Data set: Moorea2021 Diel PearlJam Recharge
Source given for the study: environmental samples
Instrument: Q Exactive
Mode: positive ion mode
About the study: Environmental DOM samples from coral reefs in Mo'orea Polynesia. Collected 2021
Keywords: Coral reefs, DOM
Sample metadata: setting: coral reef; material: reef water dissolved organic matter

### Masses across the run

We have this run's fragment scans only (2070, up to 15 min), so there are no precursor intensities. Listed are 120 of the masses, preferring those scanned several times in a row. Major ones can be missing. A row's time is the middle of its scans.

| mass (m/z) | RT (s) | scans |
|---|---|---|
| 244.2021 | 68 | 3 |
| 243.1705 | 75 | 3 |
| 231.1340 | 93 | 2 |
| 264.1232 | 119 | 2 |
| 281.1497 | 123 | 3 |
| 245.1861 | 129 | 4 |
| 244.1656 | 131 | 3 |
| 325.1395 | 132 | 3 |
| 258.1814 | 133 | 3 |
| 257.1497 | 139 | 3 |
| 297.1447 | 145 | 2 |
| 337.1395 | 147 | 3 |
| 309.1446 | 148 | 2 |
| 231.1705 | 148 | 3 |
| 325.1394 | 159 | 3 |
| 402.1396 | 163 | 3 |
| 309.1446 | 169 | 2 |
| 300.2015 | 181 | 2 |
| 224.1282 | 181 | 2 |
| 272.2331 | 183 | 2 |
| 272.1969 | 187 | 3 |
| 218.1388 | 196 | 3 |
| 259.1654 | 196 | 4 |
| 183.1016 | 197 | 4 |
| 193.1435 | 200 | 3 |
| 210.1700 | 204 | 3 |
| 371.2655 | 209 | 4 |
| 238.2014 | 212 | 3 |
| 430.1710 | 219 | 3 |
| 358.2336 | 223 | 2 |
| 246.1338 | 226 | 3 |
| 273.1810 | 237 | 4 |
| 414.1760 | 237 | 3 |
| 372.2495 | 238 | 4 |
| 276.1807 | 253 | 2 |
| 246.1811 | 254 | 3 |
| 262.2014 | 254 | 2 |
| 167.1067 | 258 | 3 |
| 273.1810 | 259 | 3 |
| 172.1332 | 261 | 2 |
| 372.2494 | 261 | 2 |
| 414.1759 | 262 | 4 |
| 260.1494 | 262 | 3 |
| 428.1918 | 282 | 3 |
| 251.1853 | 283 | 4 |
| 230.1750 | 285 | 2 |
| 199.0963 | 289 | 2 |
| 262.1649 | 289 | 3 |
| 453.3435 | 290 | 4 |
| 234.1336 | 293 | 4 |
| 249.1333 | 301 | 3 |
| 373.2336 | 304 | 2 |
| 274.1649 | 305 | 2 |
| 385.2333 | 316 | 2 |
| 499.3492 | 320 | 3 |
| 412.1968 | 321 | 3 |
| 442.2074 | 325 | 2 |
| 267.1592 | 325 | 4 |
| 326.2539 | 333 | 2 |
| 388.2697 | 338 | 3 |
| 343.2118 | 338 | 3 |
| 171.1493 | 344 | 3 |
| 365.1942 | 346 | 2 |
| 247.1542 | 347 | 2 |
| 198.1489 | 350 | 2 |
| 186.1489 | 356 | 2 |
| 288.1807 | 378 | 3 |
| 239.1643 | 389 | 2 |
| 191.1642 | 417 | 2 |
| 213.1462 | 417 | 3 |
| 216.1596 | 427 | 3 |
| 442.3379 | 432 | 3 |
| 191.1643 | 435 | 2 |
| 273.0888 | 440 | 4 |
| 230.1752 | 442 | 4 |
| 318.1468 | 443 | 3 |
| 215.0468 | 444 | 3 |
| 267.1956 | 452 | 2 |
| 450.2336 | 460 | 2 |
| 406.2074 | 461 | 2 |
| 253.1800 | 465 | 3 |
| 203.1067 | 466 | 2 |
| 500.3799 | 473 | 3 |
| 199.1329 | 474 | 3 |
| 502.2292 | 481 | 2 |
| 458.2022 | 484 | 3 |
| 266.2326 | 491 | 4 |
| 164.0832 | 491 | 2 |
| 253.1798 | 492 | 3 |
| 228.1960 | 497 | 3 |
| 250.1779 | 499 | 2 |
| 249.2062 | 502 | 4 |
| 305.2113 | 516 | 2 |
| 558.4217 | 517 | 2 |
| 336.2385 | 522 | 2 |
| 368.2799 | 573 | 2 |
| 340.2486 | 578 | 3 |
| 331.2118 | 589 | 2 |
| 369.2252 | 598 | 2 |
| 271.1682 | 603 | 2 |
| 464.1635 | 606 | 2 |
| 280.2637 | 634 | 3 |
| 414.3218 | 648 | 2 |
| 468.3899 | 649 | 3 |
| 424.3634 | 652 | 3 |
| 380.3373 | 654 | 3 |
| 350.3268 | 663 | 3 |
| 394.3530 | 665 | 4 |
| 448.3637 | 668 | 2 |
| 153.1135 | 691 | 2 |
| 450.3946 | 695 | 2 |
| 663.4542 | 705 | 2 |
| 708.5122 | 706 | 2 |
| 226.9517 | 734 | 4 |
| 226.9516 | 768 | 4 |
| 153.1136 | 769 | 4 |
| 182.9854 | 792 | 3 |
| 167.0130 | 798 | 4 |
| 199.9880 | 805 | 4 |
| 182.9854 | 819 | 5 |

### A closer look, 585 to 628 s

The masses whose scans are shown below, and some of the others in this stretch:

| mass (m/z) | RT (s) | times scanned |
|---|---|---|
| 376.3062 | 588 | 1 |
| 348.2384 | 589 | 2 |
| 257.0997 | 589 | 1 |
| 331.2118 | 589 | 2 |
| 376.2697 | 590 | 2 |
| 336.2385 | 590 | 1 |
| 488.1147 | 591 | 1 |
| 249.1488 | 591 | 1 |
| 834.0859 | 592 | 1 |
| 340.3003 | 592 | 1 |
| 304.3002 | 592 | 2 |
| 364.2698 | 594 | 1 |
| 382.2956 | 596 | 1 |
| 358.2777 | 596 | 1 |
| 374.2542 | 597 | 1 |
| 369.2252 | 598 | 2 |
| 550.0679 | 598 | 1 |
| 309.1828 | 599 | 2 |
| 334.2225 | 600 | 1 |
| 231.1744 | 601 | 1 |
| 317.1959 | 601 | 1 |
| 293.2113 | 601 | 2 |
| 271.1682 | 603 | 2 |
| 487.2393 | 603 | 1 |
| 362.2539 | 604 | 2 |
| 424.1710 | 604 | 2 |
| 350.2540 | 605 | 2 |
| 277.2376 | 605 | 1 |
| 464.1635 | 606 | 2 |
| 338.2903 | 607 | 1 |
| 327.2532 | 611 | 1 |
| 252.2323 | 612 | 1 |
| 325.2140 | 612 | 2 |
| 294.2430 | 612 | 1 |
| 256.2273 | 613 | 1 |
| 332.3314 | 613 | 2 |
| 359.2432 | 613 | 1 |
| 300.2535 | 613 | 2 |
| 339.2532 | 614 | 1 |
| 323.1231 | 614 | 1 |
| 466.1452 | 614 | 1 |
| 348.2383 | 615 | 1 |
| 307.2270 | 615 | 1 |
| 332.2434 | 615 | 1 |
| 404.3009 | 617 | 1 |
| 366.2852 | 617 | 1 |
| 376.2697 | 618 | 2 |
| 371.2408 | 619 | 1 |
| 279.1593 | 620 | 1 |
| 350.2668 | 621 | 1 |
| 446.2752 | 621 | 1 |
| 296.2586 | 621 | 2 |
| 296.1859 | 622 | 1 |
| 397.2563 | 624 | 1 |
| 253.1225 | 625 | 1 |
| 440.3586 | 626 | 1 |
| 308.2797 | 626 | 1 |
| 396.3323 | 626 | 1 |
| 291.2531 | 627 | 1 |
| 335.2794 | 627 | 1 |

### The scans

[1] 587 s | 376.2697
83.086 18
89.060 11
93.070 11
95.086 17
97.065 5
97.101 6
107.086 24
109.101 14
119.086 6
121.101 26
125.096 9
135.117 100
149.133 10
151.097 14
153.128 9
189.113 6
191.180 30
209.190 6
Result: Ion C19H38NO6+, likely [M+NH4]+ of C19H34O6; structure open. Estimated probability 0.72.
Peak assignments:
209.190: C14H25O+
191.180: C14H23+
189.113: C9H17O4+
153.128: C10H17O+
151.097: C6H15O4+
149.133: C11H17+
135.117: C10H15+
125.096: C8H13O+
121.101: C9H13+
119.086: C9H11+
109.101: C8H13+
107.086: C8H11+
97.101: C7H13+
97.065: C6H9O+
95.086: C7H11+
93.070: C7H9+
89.060: C4H9O2+
83.086: C6H11+

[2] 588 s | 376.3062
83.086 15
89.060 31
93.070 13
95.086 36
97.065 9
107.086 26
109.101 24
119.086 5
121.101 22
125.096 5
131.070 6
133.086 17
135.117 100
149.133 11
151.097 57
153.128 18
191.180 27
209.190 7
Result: Ion C20H42NO5+, likely [M+NH4]+ of C20H38O5; structure open. Estimated probability 0.89.
Peak assignments:
191.180: C14H23+
153.128: C10H17O+
151.097: C6H15O4+
149.133: C11H17+
135.117: C10H15+
131.070: C6H11O3+
125.096: C8H13O+
121.101: C9H13+
119.086: C9H11+
109.101: C8H13+
107.086: C8H11+
97.065: C6H9O+
95.086: C7H11+
93.070: C7H9+
83.086: C6H11+

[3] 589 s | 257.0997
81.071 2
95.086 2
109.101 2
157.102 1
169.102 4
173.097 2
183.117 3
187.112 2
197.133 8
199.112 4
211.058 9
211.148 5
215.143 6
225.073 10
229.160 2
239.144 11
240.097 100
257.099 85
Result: Ion C16H17OS+, likely [M+H]+ of C16H16OS; structure open. Estimated probability 0.88.
Structure candidates for C16H16OS [M+H]+, most likely first:
3-ethyl-8-methyl-6H-benzo[c]thiochromene 5-oxide, CCc1ccc2c(c1)S(=O)Cc1cc(C)ccc1-2 0.04
2,9,9-trimethylthioxanthene 10-oxide, Cc1ccc2c(c1)C(C)(C)c1ccccc1S2=O 0.03
CCc1ccc2c(c1)S(=O)c1cc(CC)ccc1-2 (in silico) 0.03
other 0.90
Peak assignments:
257.099: precursor
240.097: C16H16S+•
225.073: C15H13S+ (loss of CH4O)
211.058: C14H11S+ (loss of C2H6O)
199.112: C14H15O+ (loss of C2H2S)
197.133: C15H17+ (loss of COS)

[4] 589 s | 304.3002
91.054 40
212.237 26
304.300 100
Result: [M]+ of C21H38N: Benzododecinium, CCCCCCCCCCCC[N+](C)(C)Cc1ccccc1, or an isomer much like it. Estimated probability 0.97.
Peak assignments:
304.300: precursor
212.237: C14H30N+ (loss of C7H8)
91.054: C7H7+

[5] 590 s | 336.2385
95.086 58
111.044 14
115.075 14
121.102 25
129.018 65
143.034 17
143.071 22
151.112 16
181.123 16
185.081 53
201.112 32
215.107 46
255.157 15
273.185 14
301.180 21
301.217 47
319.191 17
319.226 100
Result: Composition C16H34NO6+; not identified further. A better scan would help confirm this. Estimated probability 0.97.
Peak assignments:
181.123: C11H17O2+
151.112: C10H15O+
143.071: C7H11O3+
143.034: C6H7O4+
129.018: C5H5O4+
121.102: C9H13+
115.075: C6H11O2+
111.044: C6H7O2+
95.086: C7H11+

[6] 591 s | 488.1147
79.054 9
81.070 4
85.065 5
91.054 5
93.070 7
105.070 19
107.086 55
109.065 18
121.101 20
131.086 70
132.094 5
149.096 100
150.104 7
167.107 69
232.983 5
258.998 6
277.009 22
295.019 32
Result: Ranked ion formulas (unconfirmed): C18H22N3O13+ 0.69; C27H19FNO7+ 0.14. The first would be C18H21N3O13 as [M+H]+. Assuming C18H22N3O13+: fragments: 295.019 C11H7N2O8+, 167.107 C10H15O2+, 149.096 C10H13O+, 131.086 C10H11+, 121.101 C9H13+, 109.065 C7H9O+, 107.086 C8H11+, 105.070 C8H9+, 93.070 C7H9+, 91.054 C7H7+, 85.065 C5H9O+, 79.054 C6H7+.

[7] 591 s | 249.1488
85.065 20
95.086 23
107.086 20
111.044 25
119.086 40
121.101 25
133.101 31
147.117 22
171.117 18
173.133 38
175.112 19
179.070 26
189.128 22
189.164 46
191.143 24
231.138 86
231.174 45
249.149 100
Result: Ion C15H21O3+, likely [M+H]+ of C15H20O3; structure open. Estimated probability 0.78.
Peak assignments:
249.149: precursor
231.138: C15H19O2+ (loss of H2O)
191.143: C13H19O+ (loss of C2H2O2)
189.128: C13H17O+ (loss of C2H4O2)
179.070: C10H11O3+ (loss of C5H10)
175.112: C12H15O+ (loss of C3H6O2)
173.133: C13H17+ (loss of C2H4O3)
171.117: C13H15+ (loss of C2H6O3)
147.117: C11H15+
133.101: C10H13+
121.101: C9H13+
119.086: C9H11+
111.044: C6H7O2+
107.086: C8H11+
95.086: C7H11+
85.065: C5H9O+

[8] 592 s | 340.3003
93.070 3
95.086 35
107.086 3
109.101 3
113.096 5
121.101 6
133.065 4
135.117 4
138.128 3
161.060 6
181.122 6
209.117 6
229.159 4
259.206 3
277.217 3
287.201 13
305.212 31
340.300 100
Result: Fragments with one fitting formula: 138.128 C9H16N+, 135.117 C10H15+, 121.101 C9H13+, 113.096 C7H13O+, 109.101 C8H13+, 107.086 C8H11+, 95.086 C7H11+, 93.070 C7H9+.

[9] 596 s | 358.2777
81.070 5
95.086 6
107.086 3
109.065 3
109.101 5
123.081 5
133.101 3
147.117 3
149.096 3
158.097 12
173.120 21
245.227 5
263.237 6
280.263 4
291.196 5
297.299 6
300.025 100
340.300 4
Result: Fragments with one fitting formula: 158.097 C11H12N+, 123.081 C8H11O+, 109.101 C8H13+, 95.086 C7H11+, 81.070 C6H9+.

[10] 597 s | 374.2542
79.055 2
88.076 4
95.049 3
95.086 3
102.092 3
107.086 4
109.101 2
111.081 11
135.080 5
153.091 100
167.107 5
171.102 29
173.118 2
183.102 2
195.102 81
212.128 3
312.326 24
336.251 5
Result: Ion C19H36NO6+, likely [M+NH4]+ of C19H32O6; structure open. Estimated probability 0.88.
Peak assignments:
195.102: C11H15O3+
171.102: C9H15O3+
167.107: C10H15O2+
153.091: C9H13O2+
135.080: C9H11O+
111.081: C7H11O+
107.086: C8H11+

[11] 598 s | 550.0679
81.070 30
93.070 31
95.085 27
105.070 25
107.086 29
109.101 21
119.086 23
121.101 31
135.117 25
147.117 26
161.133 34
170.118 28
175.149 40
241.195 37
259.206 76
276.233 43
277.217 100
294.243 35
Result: Fragments with one fitting formula: 170.118 C9H16NO2+, 161.133 C12H17+, 147.117 C11H15+, 135.117 C10H15+, 121.101 C9H13+, 119.086 C9H11+, 109.101 C8H13+, 107.086 C8H11+, 105.070 C8H9+, 95.085 C7H11+, 93.070 C7H9+, 81.070 C6H9+.

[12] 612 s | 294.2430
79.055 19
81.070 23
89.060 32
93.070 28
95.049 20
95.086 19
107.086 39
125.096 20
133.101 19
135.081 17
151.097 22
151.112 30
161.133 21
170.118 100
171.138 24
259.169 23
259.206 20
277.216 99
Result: Composition C18H32NO2+; not identified further. Estimated probability 0.98.
Peak assignments:
277.216: C18H29O2+ (loss of NH3)
259.206: C18H27O+ (loss of H2O + NH3)
171.138: C10H19O2+
170.118: C9H16NO2+
161.133: C12H17+
151.112: C10H15O+
135.081: C9H11O+
133.101: C10H13+
125.096: C8H13O+
107.086: C8H11+
95.086: C7H11+
95.049: C6H7O+
93.070: C7H9+
81.070: C6H9+
79.055: C6H7+

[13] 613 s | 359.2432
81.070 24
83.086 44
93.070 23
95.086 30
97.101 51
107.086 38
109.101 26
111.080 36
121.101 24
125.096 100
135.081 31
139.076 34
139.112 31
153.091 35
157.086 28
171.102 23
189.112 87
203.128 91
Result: Tentative composition C19H35O6+. Estimated probability 0.83.
Peak assignments:
203.128: C10H19O4+
189.112: C9H17O4+
171.102: C9H15O3+
157.086: C8H13O3+
153.091: C9H13O2+
139.112: C9H15O+
139.076: C8H11O2+
135.081: C9H11O+
125.096: C8H13O+
121.101: C9H13+
111.080: C7H11O+
109.101: C8H13+
107.086: C8H11+
97.101: C7H13+
95.086: C7H11+
93.070: C7H9+
83.086: C6H11+
81.070: C6H9+

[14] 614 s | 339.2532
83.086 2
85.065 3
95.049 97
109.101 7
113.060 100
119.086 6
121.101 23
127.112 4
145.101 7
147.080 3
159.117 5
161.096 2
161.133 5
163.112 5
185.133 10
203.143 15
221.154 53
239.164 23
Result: Ion C20H35O4+, likely [M+H]+ of C20H34O4; structure open. Estimated probability 0.88.
Peak assignments:
239.164: C14H23O3+
221.154: C14H21O2+
185.133: C14H17+
163.112: C11H15O+
161.133: C12H17+
159.117: C12H15+
145.101: C11H13+
121.101: C9H13+
119.086: C9H11+
113.060: C6H9O2+
109.101: C8H13+
95.049: C6H7O+

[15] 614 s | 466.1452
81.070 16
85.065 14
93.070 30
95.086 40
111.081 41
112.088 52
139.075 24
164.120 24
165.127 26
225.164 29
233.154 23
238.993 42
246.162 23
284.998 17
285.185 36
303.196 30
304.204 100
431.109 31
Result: Ranked ion formulas (unconfirmed): C23H29ClNO5S+ 0.10. Losses from the precursor: H2O + NH3 to 431.109. Fragments with one fitting formula: 165.127 C11H17O+, 111.081 C7H11O+, 95.086 C7H11+, 93.070 C7H9+, 85.065 C5H9O+, 81.070 C6H9+.

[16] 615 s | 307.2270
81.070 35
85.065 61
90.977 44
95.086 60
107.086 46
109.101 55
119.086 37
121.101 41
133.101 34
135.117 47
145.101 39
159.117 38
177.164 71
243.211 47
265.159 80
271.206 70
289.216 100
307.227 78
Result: Composition C19H31O3+; not identified further. Estimated probability 1.00.
Peak assignments:
307.227: precursor
289.216: C19H29O2+ (loss of H2O)
271.206: C19H27O+ (loss of 2 H2O)
243.211: C18H27+ (loss of CH2O2 + H2O)
177.164: C13H21+
159.117: C12H15+
145.101: C11H13+
135.117: C10H15+
133.101: C10H13+
121.101: C9H13+
119.086: C9H11+
109.101: C8H13+
107.086: C8H11+
95.086: C7H11+
85.065: C5H9O+
81.070: C6H9+

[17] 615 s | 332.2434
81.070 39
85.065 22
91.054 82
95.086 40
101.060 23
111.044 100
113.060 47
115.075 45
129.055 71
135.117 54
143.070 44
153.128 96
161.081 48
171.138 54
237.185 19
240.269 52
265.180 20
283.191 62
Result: Composition C17H34NO5+; not identified further. Estimated probability 0.95.
Peak assignments:
283.191: C16H27O4+
265.180: C16H25O3+
237.185: C15H25O2+
171.138: C10H19O2+
161.081: C7H13O4+
153.128: C10H17O+
143.070: C7H11O3+
135.117: C10H15+
129.055: C6H9O3+
115.075: C6H11O2+
113.060: C6H9O2+
111.044: C6H7O2+
101.060: C5H9O2+
95.086: C7H11+
91.054: C7H7+
85.065: C5H9O+
81.070: C6H9+

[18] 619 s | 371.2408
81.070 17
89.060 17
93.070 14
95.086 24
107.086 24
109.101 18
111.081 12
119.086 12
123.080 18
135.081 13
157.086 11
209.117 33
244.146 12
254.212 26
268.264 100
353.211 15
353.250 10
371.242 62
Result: Tentative composition C18H36NaO6+. Another ion of the same compound would help confirm this. Estimated probability 0.63.
Peak assignments:
371.242: precursor
157.086: C8H13O3+
135.081: C9H11O+
123.080: C8H11O+
119.086: C9H11+
111.081: C7H11O+
109.101: C8H13+
107.086: C8H11+
95.086: C7H11+
93.070: C7H9+
89.060: C4H9O2+
81.070: C6H9+

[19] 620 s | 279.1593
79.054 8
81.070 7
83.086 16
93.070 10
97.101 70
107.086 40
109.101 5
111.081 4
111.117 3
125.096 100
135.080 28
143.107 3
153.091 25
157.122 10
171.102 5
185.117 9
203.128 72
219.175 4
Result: Composition C16H23O4+; not identified further. Estimated probability 1.00.
Peak assignments:
203.128: C10H19O4+ (loss of C6H4)
185.117: C10H17O3+ (loss of C6H6O)
171.102: C9H15O3+
157.122: C9H17O2+
153.091: C9H13O2+
135.080: C9H11O+
125.096: C8H13O+
109.101: C8H13+
107.086: C8H11+
97.101: C7H13+
93.070: C7H9+
83.086: C6H11+
81.070: C6H9+
79.054: C6H7+

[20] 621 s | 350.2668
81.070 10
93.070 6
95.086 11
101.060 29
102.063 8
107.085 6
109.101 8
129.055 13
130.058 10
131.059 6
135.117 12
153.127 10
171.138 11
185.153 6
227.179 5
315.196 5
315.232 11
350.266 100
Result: Composition C19H37NNaO3+; not identified further. Another ion of the same compound would help confirm this. Estimated probability 0.94.
Peak assignments:
350.266: precursor
227.179: C17H23+
185.153: C11H21O2+
171.138: C10H19O2+
153.127: C10H17O+
135.117: C10H15+
129.055: C6H9O3+
109.101: C8H13+
107.085: C8H11+
101.060: C5H9O2+
95.086: C7H11+
93.070: C7H9+
81.070: C6H9+

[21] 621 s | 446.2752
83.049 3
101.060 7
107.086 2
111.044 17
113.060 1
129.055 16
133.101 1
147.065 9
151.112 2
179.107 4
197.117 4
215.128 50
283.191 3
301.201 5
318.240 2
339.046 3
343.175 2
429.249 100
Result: Composition C22H40NO8+; not identified further. Estimated probability 1.00.
Peak assignments:
429.249: C22H37O8+ (loss of NH3)
301.201: C16H29O5+
215.128: C11H19O4+
197.117: C11H17O3+
179.107: C11H15O2+
147.065: C6H11O4+
129.055: C6H9O3+
111.044: C6H7O2+
101.060: C5H9O2+

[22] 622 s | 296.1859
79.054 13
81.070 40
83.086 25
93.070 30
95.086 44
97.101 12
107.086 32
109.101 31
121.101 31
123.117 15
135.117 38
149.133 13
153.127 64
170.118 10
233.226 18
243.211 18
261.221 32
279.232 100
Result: Composition C16H26NO4+; not identified further. Estimated probability 0.98.
Structure candidates for C16H22O4 [M+NH4]+, most likely first:
10-oxo-10-phenoxydecanoic acid, O=C(O)CCCCCCCCC(=O)Oc1ccccc1 0.27
bis(prop-1-ynyl) decanedioate, CC#COC(=O)CCCCCCCCC(=O)OC#CC 0.06
other 0.67
Peak assignments:
170.118: C9H16NO2+
153.127: C10H17O+
149.133: C11H17+
135.117: C10H15+
123.117: C9H15+
121.101: C9H13+
109.101: C8H13+
107.086: C8H11+
97.101: C7H13+
95.086: C7H11+
93.070: C7H9+
83.086: C6H11+
81.070: C6H9+
79.054: C6H7+

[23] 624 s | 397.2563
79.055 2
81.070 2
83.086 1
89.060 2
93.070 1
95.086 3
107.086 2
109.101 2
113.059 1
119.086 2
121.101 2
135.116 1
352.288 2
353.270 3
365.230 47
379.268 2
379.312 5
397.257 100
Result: Ion C20H38NaO6+, likely [M+Na]+ of C20H38O6; structure open. Estimated probability 0.91.
Peak assignments:
397.257: precursor
365.230: C19H34NaO5+ (loss of CH4O)
121.101: C9H13+
109.101: C8H13+
107.086: C8H11+
95.086: C7H11+
89.060: C4H9O2+
81.070: C6H9+

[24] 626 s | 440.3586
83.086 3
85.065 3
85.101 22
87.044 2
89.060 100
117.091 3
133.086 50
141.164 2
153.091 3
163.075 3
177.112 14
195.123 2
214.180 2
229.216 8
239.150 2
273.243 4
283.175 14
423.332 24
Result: Ion C22H50NO7+, likely [M+NH4]+ of C22H46O7; structure open. Estimated probability 0.99.
Structure candidates for C22H46O7 [M+NH4]+, most likely first:
CCCCCCCCCCOCCOCCOCCOCCOCCOCCO 0.45
CC(C)CCCCCCCOCCOCCOCCOCCOCCOCCO 0.06
other 0.49
Peak assignments:
423.332: C22H47O7+ (loss of NH3)
283.175: C12H27O7+
229.216: C14H29O2+
177.112: C8H17O4+
133.086: C6H13O3+
89.060: C4H9O2+
85.101: C6H13+

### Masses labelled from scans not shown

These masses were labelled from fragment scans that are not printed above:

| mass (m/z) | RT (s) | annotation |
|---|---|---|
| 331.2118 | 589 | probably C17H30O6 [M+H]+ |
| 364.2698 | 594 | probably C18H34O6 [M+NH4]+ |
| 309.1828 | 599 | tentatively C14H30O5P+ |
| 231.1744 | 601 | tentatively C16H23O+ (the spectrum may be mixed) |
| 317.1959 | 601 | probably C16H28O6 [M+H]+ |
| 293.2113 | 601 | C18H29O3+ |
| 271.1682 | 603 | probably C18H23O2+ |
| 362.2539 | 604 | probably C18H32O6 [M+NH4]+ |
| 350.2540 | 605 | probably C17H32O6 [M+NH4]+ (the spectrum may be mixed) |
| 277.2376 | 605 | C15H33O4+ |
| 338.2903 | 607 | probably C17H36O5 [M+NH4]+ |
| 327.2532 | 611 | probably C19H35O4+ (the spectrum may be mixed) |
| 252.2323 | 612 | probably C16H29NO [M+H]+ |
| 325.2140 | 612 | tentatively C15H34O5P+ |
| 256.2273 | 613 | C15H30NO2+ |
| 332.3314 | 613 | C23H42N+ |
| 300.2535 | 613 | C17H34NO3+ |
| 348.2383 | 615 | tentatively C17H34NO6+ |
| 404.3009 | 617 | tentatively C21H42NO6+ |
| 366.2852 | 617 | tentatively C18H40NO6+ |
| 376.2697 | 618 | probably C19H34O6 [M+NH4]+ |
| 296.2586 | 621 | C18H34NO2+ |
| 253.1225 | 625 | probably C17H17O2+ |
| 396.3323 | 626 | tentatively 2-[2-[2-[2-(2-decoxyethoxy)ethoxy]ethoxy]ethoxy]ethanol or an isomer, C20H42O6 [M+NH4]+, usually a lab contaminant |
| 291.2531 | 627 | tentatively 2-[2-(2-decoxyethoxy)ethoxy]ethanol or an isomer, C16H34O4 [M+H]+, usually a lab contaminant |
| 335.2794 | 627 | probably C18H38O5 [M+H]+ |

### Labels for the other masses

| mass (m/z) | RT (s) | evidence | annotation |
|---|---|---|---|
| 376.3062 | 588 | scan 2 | probably C20H38O5 [M+NH4]+ |
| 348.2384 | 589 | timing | probably [M+NH4]+ of the molecule that gives 331.2118 (C17H30O6) |
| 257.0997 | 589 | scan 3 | probably C16H16OS [M+H]+ |
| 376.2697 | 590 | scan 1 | probably C19H34O6 [M+NH4]+ |
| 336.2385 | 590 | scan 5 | probably C16H34NO6+ |
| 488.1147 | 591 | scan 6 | unlabelled |
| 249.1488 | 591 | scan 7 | probably C15H20O3 [M+H]+ |
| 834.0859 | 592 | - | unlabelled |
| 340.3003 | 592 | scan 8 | unlabelled |
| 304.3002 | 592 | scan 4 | Benzododecinium or an isomer, C21H38N [M]+, usually a lab contaminant |
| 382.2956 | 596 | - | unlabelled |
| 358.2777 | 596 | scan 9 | unlabelled |
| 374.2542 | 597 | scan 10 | probably C19H32O6 [M+NH4]+ |
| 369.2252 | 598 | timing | probably [M+Na]+ of the molecule that gives 364.2698 (C18H34O6) |
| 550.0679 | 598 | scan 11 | unlabelled |
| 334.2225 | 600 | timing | probably [M+NH4]+ of the molecule that gives 317.1959 (C16H28O6) |
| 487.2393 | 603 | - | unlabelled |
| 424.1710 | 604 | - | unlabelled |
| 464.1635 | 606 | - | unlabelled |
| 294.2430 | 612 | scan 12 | C18H32NO2+ |
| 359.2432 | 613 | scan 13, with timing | probably [M+H]+ of the molecule that gives 376.2697 (C19H34O6) |
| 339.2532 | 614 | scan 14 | probably C20H34O4 [M+H]+ |
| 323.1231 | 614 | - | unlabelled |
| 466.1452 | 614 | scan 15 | unlabelled |
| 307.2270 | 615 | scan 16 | C19H31O3+ |
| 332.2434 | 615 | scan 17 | C17H34NO5+ |
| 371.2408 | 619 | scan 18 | tentatively C18H36NaO6+ |
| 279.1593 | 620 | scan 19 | C16H23O4+ |
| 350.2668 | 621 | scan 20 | probably C19H37NNaO3+ |
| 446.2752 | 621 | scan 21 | C22H40NO8+ |
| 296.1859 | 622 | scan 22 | C16H26NO4+ |
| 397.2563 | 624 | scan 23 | probably C20H38O6 [M+Na]+ |
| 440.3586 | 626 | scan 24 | probably C22H46O7 [M+NH4]+, in a PEG-type series, so probably a contaminant |
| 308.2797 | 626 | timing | probably [M+NH4]+ of the molecule that gives 291.2531 (tentatively 2-[2-(2-decoxyethoxy)ethoxy]ethanol or an isomer), usually a lab contaminant |

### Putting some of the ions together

- At 589 s, 2 masses probably come from one molecule, C17H30O6: 331.2118 [M+H]+ and 348.2384 [M+NH4]+.
- At 594 s, 2 masses probably come from one molecule, C18H34O6: 364.2698 [M+NH4]+ and 369.2252 [M+Na]+.
- At 601 s, 2 masses probably come from one molecule, C16H28O6: 317.1959 [M+H]+ and 334.2225 [M+NH4]+.
- At 618 s, 2 masses probably come from one molecule, C19H34O6: 376.2697 [M+NH4]+ and 359.2432 [M+H]+.
- At 627 s, 2 masses probably come from one molecule, tentatively 2-[2-(2-decoxyethoxy)ethoxy]ethanol or an isomer (C16H34O4), usually a lab contaminant: 291.2531 [M+H]+ and 308.2797 [M+NH4]+.